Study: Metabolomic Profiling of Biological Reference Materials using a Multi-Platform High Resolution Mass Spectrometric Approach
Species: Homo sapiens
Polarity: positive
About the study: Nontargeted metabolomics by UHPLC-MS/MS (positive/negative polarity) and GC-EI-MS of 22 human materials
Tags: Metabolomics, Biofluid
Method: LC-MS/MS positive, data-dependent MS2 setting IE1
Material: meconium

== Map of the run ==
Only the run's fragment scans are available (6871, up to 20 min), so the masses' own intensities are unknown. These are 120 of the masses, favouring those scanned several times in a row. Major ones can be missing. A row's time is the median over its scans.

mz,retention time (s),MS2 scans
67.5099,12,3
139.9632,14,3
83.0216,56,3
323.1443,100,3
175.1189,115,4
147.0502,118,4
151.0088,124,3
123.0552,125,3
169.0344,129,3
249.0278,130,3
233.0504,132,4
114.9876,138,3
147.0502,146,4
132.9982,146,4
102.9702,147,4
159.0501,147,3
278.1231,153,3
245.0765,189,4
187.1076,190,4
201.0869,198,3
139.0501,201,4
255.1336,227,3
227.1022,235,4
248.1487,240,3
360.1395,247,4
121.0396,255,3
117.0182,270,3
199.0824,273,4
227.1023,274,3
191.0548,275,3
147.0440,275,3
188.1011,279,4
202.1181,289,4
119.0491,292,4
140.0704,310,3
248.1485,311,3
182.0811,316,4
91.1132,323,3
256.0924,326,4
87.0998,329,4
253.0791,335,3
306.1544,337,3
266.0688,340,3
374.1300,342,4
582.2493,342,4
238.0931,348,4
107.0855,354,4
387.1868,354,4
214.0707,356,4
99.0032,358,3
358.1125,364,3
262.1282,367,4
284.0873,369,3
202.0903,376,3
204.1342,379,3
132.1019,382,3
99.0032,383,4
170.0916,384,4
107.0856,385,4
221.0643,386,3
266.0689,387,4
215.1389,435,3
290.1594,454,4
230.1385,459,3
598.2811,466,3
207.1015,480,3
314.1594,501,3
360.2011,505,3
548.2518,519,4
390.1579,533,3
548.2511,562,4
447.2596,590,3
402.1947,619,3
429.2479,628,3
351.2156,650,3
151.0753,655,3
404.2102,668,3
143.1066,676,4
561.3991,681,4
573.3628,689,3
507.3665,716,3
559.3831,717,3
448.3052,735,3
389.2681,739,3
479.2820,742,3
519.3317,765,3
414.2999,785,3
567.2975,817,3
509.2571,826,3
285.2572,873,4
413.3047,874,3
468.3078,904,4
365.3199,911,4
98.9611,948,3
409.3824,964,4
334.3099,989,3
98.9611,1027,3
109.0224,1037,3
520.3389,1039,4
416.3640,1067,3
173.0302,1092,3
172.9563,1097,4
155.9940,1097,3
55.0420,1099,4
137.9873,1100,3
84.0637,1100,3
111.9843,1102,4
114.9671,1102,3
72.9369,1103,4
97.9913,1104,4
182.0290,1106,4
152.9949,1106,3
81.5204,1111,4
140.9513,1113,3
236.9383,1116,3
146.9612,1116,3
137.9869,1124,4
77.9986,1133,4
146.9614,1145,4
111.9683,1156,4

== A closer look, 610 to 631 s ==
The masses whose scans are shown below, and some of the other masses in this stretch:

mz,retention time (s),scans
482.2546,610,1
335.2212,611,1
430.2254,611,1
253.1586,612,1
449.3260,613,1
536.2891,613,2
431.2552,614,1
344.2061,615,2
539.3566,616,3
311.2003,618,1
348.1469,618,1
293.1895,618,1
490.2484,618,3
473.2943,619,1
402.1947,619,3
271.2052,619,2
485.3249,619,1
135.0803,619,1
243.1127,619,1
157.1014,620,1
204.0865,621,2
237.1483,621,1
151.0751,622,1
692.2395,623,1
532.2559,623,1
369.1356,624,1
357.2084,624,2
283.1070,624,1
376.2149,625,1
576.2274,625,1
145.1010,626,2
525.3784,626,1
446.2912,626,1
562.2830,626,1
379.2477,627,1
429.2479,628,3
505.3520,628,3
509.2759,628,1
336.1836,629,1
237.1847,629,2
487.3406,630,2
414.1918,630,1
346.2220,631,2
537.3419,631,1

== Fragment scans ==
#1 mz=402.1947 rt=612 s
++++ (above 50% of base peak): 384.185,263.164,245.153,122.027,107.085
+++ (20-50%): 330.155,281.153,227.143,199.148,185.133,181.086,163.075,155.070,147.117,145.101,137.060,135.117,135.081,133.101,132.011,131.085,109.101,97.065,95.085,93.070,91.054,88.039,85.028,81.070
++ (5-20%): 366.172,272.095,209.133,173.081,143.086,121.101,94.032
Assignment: Ion C19H32NO6S+, likely [M+H]+ of C19H31NO6S; structure open. This scan alone may not settle the call. Confidence 0.80.
Fragment ions:
m/z 81.070 C6H9+
m/z 85.028 C4H5O2+
m/z 88.039 C3H6NO2+
m/z 91.054 C7H7+
m/z 93.070 C7H9+
m/z 94.032 C2H8NOS+
m/z 95.085 C7H11+
m/z 97.065 C6H9O+
m/z 107.085 C8H11+
m/z 109.101 C8H13+
m/z 121.101 C9H13+
m/z 122.027 C3H8NO2S+
m/z 131.085 C10H11+
m/z 132.011 C4H6NO2S+
m/z 133.101 C10H13+
m/z 135.081 C9H11O+
m/z 135.117 C10H15+
m/z 137.060 C8H9O2+
m/z 143.086 C11H11+
m/z 145.101 C11H13+
m/z 147.117 C11H15+
m/z 155.070 C8H11O3+
m/z 163.075 C10H11O2+
m/z 173.081 C8H13O4+
m/z 181.086 C10H13O3+
m/z 185.133 C14H17+
m/z 199.148 C15H19+
m/z 209.133 C16H17+
m/z 227.143 C16H19O+
m/z 245.153 C16H21O2+
m/z 263.164 C16H23O3+
m/z 272.095 C12H18NO4S+
m/z 384.185 C19H30NO5S+

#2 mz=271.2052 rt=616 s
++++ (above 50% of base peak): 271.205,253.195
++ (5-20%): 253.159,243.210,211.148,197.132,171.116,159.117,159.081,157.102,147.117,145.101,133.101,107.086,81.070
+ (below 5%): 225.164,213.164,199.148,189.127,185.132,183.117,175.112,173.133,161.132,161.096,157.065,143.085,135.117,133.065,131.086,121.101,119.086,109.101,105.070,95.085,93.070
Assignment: Composition C19H27O+; not identified further. Confidence 1.00. Class: Steroids and steroid derivatives.
Fragment ions:
m/z 81.070 C6H9+
m/z 93.070 C7H9+
m/z 95.085 C7H11+
m/z 105.070 C8H9+
m/z 107.086 C8H11+
m/z 109.101 C8H13+
m/z 119.086 C9H11+
m/z 121.101 C9H13+
m/z 131.086 C10H11+
m/z 133.065 C9H9O+
m/z 133.101 C10H13+
m/z 135.117 C10H15+
m/z 143.085 C11H11+
m/z 145.101 C11H13+
m/z 147.117 C11H15+
m/z 157.065 C11H9O+
m/z 157.102 C12H13+
m/z 159.081 C11H11O+
m/z 159.117 C12H15+
m/z 161.096 C11H13O+
m/z 161.132 C12H17+
m/z 171.116 C13H15+
m/z 173.133 C13H17+
m/z 175.112 C12H15O+
m/z 183.117 C14H15+
m/z 185.132 C14H17+
m/z 189.127 C13H17O+
m/z 197.132 C15H17+
m/z 199.148 C15H19+
m/z 211.148 C16H19+
m/z 213.164 C16H21+
m/z 225.164 C17H21+
m/z 243.210 C18H27+
m/z 253.195 C19H25+
m/z 271.205 C19H27O+ precursor

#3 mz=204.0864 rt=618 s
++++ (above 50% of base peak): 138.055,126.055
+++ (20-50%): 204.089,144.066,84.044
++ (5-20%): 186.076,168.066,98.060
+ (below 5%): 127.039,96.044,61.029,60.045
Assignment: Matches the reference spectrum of N-acetylglucosamine. Formula C8H15NO6, ion [M+H-H2O]+, structure CC(O)=NC1C(O)OC(CO)C(O)C1O.
Fragment ions:
m/z 60.045 C2H6NO+
m/z 61.029 C2H5O2+
m/z 84.044 C4H6NO+
m/z 96.044 C5H6NO+
m/z 98.060 C5H8NO+
m/z 126.055 C6H8NO2+
m/z 127.039 C6H7O3+
m/z 138.055 C7H8NO2+
m/z 144.066 C6H10NO3+
m/z 168.066 C8H10NO3+
m/z 186.076 C8H12NO4+
m/z 204.089 C8H14NO5+ precursor

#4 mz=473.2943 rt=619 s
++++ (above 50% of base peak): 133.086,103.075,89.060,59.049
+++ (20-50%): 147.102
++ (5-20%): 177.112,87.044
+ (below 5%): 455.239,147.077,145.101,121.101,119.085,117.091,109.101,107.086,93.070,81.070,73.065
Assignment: Tentatively COCCOCCOCCOCCOCCOCCOCCOCCOCCOCCO (C21H44O11, [M+H]+). Confidence 0.51. Class: Organooxygen compounds.
Candidates for C21H44O11 [M+H]+, with the chance of each:
COCCOCCOCCOCCOCCOCCOCCOCCOCCOCCO: 51%
none of these: 49%
Fragment ions:
m/z 59.049 C3H7O+
m/z 87.044 C4H7O2+
m/z 89.060 C4H9O2+
m/z 103.075 C5H11O2+
m/z 133.086 C6H13O3+
m/z 147.102 C7H15O3+
m/z 177.112 C8H17O4+

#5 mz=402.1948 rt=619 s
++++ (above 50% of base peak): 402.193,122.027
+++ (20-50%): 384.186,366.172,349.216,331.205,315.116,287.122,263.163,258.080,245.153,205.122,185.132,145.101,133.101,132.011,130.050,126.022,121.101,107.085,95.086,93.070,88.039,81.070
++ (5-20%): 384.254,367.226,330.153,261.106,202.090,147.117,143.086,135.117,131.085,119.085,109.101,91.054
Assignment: Fragments with one fitting formula: 147.117 C11H15+, 145.101 C11H13+, 143.086 C11H11+, 135.117 C10H15+, 133.101 C10H13+, 131.085 C10H11+, 130.050 C5H8NO3+, 121.101 C9H13+, 119.085 C9H11+, 109.101 C8H13+, 107.085 C8H11+, 95.086 C7H11+, 93.070 C7H9+, 91.054 C7H7+, 88.039 C3H6NO2+, 81.070 C6H9+. No confident formula. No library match.

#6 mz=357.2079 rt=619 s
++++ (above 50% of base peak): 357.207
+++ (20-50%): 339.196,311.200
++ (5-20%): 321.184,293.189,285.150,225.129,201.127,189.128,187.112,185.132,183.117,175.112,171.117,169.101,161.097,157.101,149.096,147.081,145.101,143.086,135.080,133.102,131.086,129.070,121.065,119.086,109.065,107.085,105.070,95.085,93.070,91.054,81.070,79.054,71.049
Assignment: Ion formula probably C22H29O4+. Confidence 0.78.
Fragment ions:
m/z 71.049 C4H7O+
m/z 79.054 C6H7+
m/z 81.070 C6H9+
m/z 91.054 C7H7+
m/z 93.070 C7H9+
m/z 95.085 C7H11+
m/z 105.070 C8H9+
m/z 107.085 C8H11+
m/z 109.065 C7H9O+
m/z 119.086 C9H11+
m/z 121.065 C8H9O+
m/z 129.070 C10H9+
m/z 131.086 C10H11+
m/z 133.102 C10H13+
m/z 135.080 C9H11O+
m/z 143.086 C11H11+
m/z 145.101 C11H13+
m/z 147.081 C10H11O+
m/z 149.096 C10H13O+
m/z 157.101 C12H13+
m/z 161.097 C11H13O+
m/z 169.101 C13H13+
m/z 171.117 C13H15+
m/z 175.112 C12H15O+
m/z 183.117 C14H15+
m/z 185.132 C14H17+
m/z 187.112 C13H15O+
m/z 201.127 C14H17O+
m/z 293.189 C21H25O+
m/z 311.200 C21H27O2+
m/z 321.184 C22H25O2+
m/z 339.196 C22H27O3+
m/z 357.207 C22H29O4+ precursor

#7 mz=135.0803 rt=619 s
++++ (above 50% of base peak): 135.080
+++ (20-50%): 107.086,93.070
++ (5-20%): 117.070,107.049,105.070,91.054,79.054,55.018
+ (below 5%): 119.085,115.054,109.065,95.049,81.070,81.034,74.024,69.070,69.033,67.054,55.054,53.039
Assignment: Composition C9H11O+; not identified further. Confidence 1.00.
Fragment ions:
m/z 53.039 C4H5+
m/z 55.018 C3H3O+
m/z 67.054 C5H7+
m/z 79.054 C6H7+
m/z 81.070 C6H9+
m/z 91.054 C7H7+
m/z 93.070 C7H9+
m/z 95.049 C6H7O+
m/z 105.070 C8H9+
m/z 107.049 C7H7O+
m/z 107.086 C8H11+
m/z 109.065 C7H9O+
m/z 117.070 C9H9+
m/z 135.080 C9H11O+ precursor

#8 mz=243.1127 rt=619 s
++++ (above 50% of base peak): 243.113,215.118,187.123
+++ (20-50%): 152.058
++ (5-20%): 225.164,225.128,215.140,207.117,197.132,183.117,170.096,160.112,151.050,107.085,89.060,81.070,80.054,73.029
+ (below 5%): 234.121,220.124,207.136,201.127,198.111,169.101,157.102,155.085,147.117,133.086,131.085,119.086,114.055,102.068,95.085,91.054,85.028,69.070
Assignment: Ion formula probably C14H15N2O2+. The call may need more than this one scan. Confidence 0.74.
Candidates for C14H14N2O2 [M+H]+, with the chance of each:
O=C1NC(=Cc2ccccc2)C(=O)N2CCCC12: 30%
none of these: 70%
Fragment ions:
m/z 73.029 C3H5O2+
m/z 81.070 C6H9+
m/z 107.085 C8H11+
m/z 151.050 C7H7N2O2+
m/z 152.058 C7H8N2O2+•
m/z 160.112 C11H14N+
m/z 170.096 C12H12N+
m/z 187.123 C12H15N2+
m/z 215.118 C13H15N2O+
m/z 243.113 C14H15N2O2+ precursor

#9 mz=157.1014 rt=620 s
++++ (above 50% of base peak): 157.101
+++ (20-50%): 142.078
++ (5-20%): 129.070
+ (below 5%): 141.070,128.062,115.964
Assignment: Composition C12H13+; not identified further. Confidence 1.00.
Fragment ions:
m/z 129.070 C10H9+
m/z 141.070 C11H9+
m/z 142.078 C11H10+•
m/z 157.101 C12H13+ precursor

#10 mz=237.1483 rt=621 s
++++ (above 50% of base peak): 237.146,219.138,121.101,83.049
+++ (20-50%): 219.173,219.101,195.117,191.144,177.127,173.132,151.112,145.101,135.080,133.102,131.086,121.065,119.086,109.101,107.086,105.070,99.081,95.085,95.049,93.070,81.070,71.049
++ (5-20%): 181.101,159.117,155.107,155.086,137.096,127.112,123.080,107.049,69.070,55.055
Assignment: Ion C14H21O3+, likely [M+H]+ of C14H20O3; structure open. Confidence 0.84.
Fragment ions:
m/z 55.055 C4H7+
m/z 69.070 C5H9+
m/z 71.049 C4H7O+
m/z 81.070 C6H9+
m/z 83.049 C5H7O+
m/z 93.070 C7H9+
m/z 95.049 C6H7O+
m/z 95.085 C7H11+
m/z 99.081 C6H11O+
m/z 105.070 C8H9+
m/z 107.049 C7H7O+
m/z 107.086 C8H11+
m/z 109.101 C8H13+
m/z 119.086 C9H11+
m/z 121.065 C8H9O+
m/z 121.101 C9H13+
m/z 123.080 C8H11O+
m/z 127.112 C8H15O+
m/z 131.086 C10H11+
m/z 133.102 C10H13+
m/z 135.080 C9H11O+
m/z 137.096 C9H13O+
m/z 145.101 C11H13+
m/z 151.112 C10H15O+
m/z 155.086 C12H11+
m/z 155.107 C9H15O2+
m/z 159.117 C12H15+
m/z 173.132 C13H17+
m/z 177.127 C12H17O+
m/z 191.144 C13H19O+
m/z 219.138 C14H19O2+
m/z 237.146 C14H21O3+ precursor

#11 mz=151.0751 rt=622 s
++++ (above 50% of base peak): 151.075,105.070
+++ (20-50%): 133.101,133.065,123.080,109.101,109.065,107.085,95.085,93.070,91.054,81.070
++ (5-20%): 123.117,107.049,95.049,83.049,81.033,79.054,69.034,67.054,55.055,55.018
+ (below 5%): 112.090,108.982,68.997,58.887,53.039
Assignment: Composition C9H11O2+; not identified further. Confidence 1.00.
Fragment ions:
m/z 53.039 C4H5+
m/z 55.018 C3H3O+
m/z 55.055 C4H7+
m/z 67.054 C5H7+
m/z 68.997 C3HO2+
m/z 69.034 C4H5O+
m/z 79.054 C6H7+
m/z 81.033 C5H5O+
m/z 81.070 C6H9+
m/z 83.049 C5H7O+
m/z 91.054 C7H7+
m/z 93.070 C7H9+
m/z 95.049 C6H7O+
m/z 95.085 C7H11+
m/z 105.070 C8H9+
m/z 107.049 C7H7O+
m/z 107.085 C8H11+
m/z 109.065 C7H9O+
m/z 123.080 C8H11O+
m/z 133.065 C9H9O+
m/z 151.075 C9H11O2+ precursor

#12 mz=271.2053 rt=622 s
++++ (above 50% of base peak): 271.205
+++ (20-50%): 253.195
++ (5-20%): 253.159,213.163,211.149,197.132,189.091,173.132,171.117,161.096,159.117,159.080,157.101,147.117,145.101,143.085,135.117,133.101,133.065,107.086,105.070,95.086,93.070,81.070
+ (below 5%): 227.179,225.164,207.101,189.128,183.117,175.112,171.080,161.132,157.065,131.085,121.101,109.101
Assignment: Composition C19H27O+; not identified further. Confidence 1.00. Class: Steroids and steroid derivatives.
Fragment ions:
m/z 81.070 C6H9+
m/z 93.070 C7H9+
m/z 95.086 C7H11+
m/z 105.070 C8H9+
m/z 107.086 C8H11+
m/z 109.101 C8H13+
m/z 121.101 C9H13+
m/z 131.085 C10H11+
m/z 133.065 C9H9O+
m/z 133.101 C10H13+
m/z 135.117 C10H15+
m/z 143.085 C11H11+
m/z 145.101 C11H13+
m/z 147.117 C11H15+
m/z 157.065 C11H9O+
m/z 157.101 C12H13+
m/z 159.080 C11H11O+
m/z 159.117 C12H15+
m/z 161.096 C11H13O+
m/z 161.132 C12H17+
m/z 171.080 C12H11O+
m/z 171.117 C13H15+
m/z 173.132 C13H17+
m/z 175.112 C12H15O+
m/z 183.117 C14H15+
m/z 189.128 C13H17O+
m/z 197.132 C15H17+
m/z 211.149 C16H19+
m/z 213.163 C16H21+
m/z 225.164 C17H21+
m/z 227.179 C17H23+
m/z 253.195 C19H25+
m/z 271.205 C19H27O+ precursor

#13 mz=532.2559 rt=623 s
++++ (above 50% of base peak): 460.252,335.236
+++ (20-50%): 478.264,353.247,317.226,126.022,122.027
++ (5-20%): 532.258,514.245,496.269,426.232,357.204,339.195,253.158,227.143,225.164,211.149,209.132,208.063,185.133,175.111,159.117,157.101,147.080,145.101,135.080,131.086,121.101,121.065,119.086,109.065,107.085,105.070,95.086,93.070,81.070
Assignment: Neutral losses: H2O to 514.245. Fragments with one fitting formula: 159.117 C12H15+, 157.101 C12H13+, 145.101 C11H13+, 135.080 C9H11O+, 131.086 C10H11+, 121.101 C9H13+, 121.065 C8H9O+, 119.086 C9H11+, 109.065 C7H9O+, 107.085 C8H11+, 105.070 C8H9+, 95.086 C7H11+, 93.070 C7H9+, 81.070 C6H9+. No confident formula. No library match.

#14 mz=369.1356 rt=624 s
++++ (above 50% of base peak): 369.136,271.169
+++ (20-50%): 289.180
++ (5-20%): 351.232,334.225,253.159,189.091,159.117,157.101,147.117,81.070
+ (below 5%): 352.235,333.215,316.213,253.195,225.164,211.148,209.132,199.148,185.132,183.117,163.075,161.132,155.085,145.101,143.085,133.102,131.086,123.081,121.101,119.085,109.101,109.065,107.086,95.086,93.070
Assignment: Ion C18H25O6S+; neutral C18H24O6S, RDBE 7; structure open.
Fragment ions:
m/z 81.070 C6H9+
m/z 93.070 C7H9+
m/z 95.086 C7H11+
m/z 107.086 C8H11+
m/z 109.065 C7H9O+
m/z 109.101 C8H13+
m/z 119.085 C9H11+
m/z 121.101 C9H13+
m/z 123.081 C8H11O+
m/z 131.086 C10H11+
m/z 133.102 C10H13+
m/z 143.085 C11H11+
m/z 145.101 C11H13+
m/z 147.117 C11H15+
m/z 155.085 C12H11+
m/z 157.101 C12H13+
m/z 159.117 C12H15+
m/z 161.132 C12H17+
m/z 163.075 C10H11O2+
m/z 183.117 C14H15+
m/z 185.132 C14H17+
m/z 189.091 C12H13O2+
m/z 199.148 C15H19+
m/z 209.132 C16H17+
m/z 211.148 C16H19+
m/z 225.164 C17H21+
m/z 271.169 C18H23O2+
m/z 289.180 C18H25O3+
m/z 369.136 C18H25O6S+ precursor

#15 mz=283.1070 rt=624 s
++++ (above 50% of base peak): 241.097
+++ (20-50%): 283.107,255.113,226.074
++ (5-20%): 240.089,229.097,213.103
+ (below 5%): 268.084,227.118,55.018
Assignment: Ion formula probably C16H15N2O3+. Possibly formed in the source. Confidence 0.65.
Fragment ions:
m/z 55.018 C3H3O+
m/z 213.103 C13H13N2O+
m/z 226.074 C13H10N2O2+•
m/z 227.118 C14H15N2O+
m/z 229.097 C13H13N2O2+
m/z 241.097 C14H13N2O2+
m/z 255.113 C15H15N2O2+
m/z 283.107 C16H15N2O3+ precursor

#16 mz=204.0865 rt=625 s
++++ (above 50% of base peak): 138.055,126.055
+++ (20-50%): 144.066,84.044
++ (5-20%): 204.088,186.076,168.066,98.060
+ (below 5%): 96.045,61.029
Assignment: Composition C8H14NO5+; not identified further. Confidence 1.00. Class: Organooxygen compounds.
Fragment ions:
m/z 61.029 C2H5O2+
m/z 84.044 C4H6NO+
m/z 98.060 C5H8NO+
m/z 126.055 C6H8NO2+
m/z 138.055 C7H8NO2+
m/z 144.066 C6H10NO3+
m/z 168.066 C8H10NO3+
m/z 186.076 C8H12NO4+
m/z 204.088 C8H14NO5+ precursor

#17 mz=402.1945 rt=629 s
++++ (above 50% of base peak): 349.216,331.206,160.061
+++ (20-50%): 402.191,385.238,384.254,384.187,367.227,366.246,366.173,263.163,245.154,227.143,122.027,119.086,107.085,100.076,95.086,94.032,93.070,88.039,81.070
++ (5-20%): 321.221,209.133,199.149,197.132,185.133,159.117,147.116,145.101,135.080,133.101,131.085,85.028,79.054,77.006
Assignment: Neutral losses: 2 H2O to 366.173. Fragments with one fitting formula: 160.061 C6H10NO4+, 159.117 C12H15+, 147.116 C11H15+, 145.101 C11H13+, 135.080 C9H11O+, 133.101 C10H13+, 131.085 C10H11+, 119.086 C9H11+, 107.085 C8H11+, 100.076 C5H10NO+, 95.086 C7H11+, 93.070 C7H9+, 88.039 C3H6NO2+, 85.028 C4H5O2+, 81.070 C6H9+, 79.054 C6H7+. No confident formula. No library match.

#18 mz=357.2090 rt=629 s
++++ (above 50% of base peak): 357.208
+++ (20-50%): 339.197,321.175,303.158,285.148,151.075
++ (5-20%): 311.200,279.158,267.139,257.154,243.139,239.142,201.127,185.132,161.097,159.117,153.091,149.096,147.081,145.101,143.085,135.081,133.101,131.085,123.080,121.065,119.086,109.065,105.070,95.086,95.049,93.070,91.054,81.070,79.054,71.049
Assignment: Fragments with one fitting formula: 159.117 C12H15+, 149.096 C10H13O+, 145.101 C11H13+, 143.085 C11H11+, 135.081 C9H11O+, 133.101 C10H13+, 131.085 C10H11+, 123.080 C8H11O+, 121.065 C8H9O+, 119.086 C9H11+, 109.065 C7H9O+, 105.070 C8H9+, 95.086 C7H11+, 95.049 C6H7O+, 93.070 C7H9+, 91.054 C7H7+, 81.070 C6H9+, 79.054 C6H7+, 71.049 C4H7O+. No confident formula. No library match.

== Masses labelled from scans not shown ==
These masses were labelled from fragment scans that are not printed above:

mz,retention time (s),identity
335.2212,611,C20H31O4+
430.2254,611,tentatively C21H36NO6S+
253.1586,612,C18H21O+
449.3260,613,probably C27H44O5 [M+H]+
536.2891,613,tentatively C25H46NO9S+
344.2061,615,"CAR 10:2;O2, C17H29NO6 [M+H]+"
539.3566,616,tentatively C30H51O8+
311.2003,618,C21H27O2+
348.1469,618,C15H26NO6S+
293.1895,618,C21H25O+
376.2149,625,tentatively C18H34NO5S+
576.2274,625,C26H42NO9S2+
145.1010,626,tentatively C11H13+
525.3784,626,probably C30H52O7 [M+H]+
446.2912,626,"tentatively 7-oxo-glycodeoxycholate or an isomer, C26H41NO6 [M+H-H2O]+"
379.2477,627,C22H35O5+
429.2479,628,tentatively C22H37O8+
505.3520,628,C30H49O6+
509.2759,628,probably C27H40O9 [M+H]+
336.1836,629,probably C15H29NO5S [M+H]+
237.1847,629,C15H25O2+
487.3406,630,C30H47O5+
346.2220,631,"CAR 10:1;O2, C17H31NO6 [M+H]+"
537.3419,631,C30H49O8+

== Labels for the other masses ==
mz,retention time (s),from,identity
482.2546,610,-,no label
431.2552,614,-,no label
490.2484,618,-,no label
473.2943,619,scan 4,"tentatively COCCOCCOCCOCCOCCOCCOCCOCCOCCOCCO, C21H44O11 [M+H]+, usually a lab contaminant"
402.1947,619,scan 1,probably C19H31NO6S [M+H]+
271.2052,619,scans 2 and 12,C19H27O+
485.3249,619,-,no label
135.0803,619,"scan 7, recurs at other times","C9H11O+ (perhaps background, or a peak's tail)"
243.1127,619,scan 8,tentatively C14H15N2O2+
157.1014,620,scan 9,C12H13+
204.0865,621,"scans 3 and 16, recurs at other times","putatively N-acetylglucosamine, C8H15NO6 [M+H-H2O]+ (perhaps background, or a peak's tail)"
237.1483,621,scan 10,probably C14H20O3 [M+H]+
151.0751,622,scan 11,C9H11O2+
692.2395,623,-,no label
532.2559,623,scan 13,no label
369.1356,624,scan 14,C18H25O6S+
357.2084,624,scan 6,tentatively C22H29O4+
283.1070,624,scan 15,tentatively C16H15N2O3+
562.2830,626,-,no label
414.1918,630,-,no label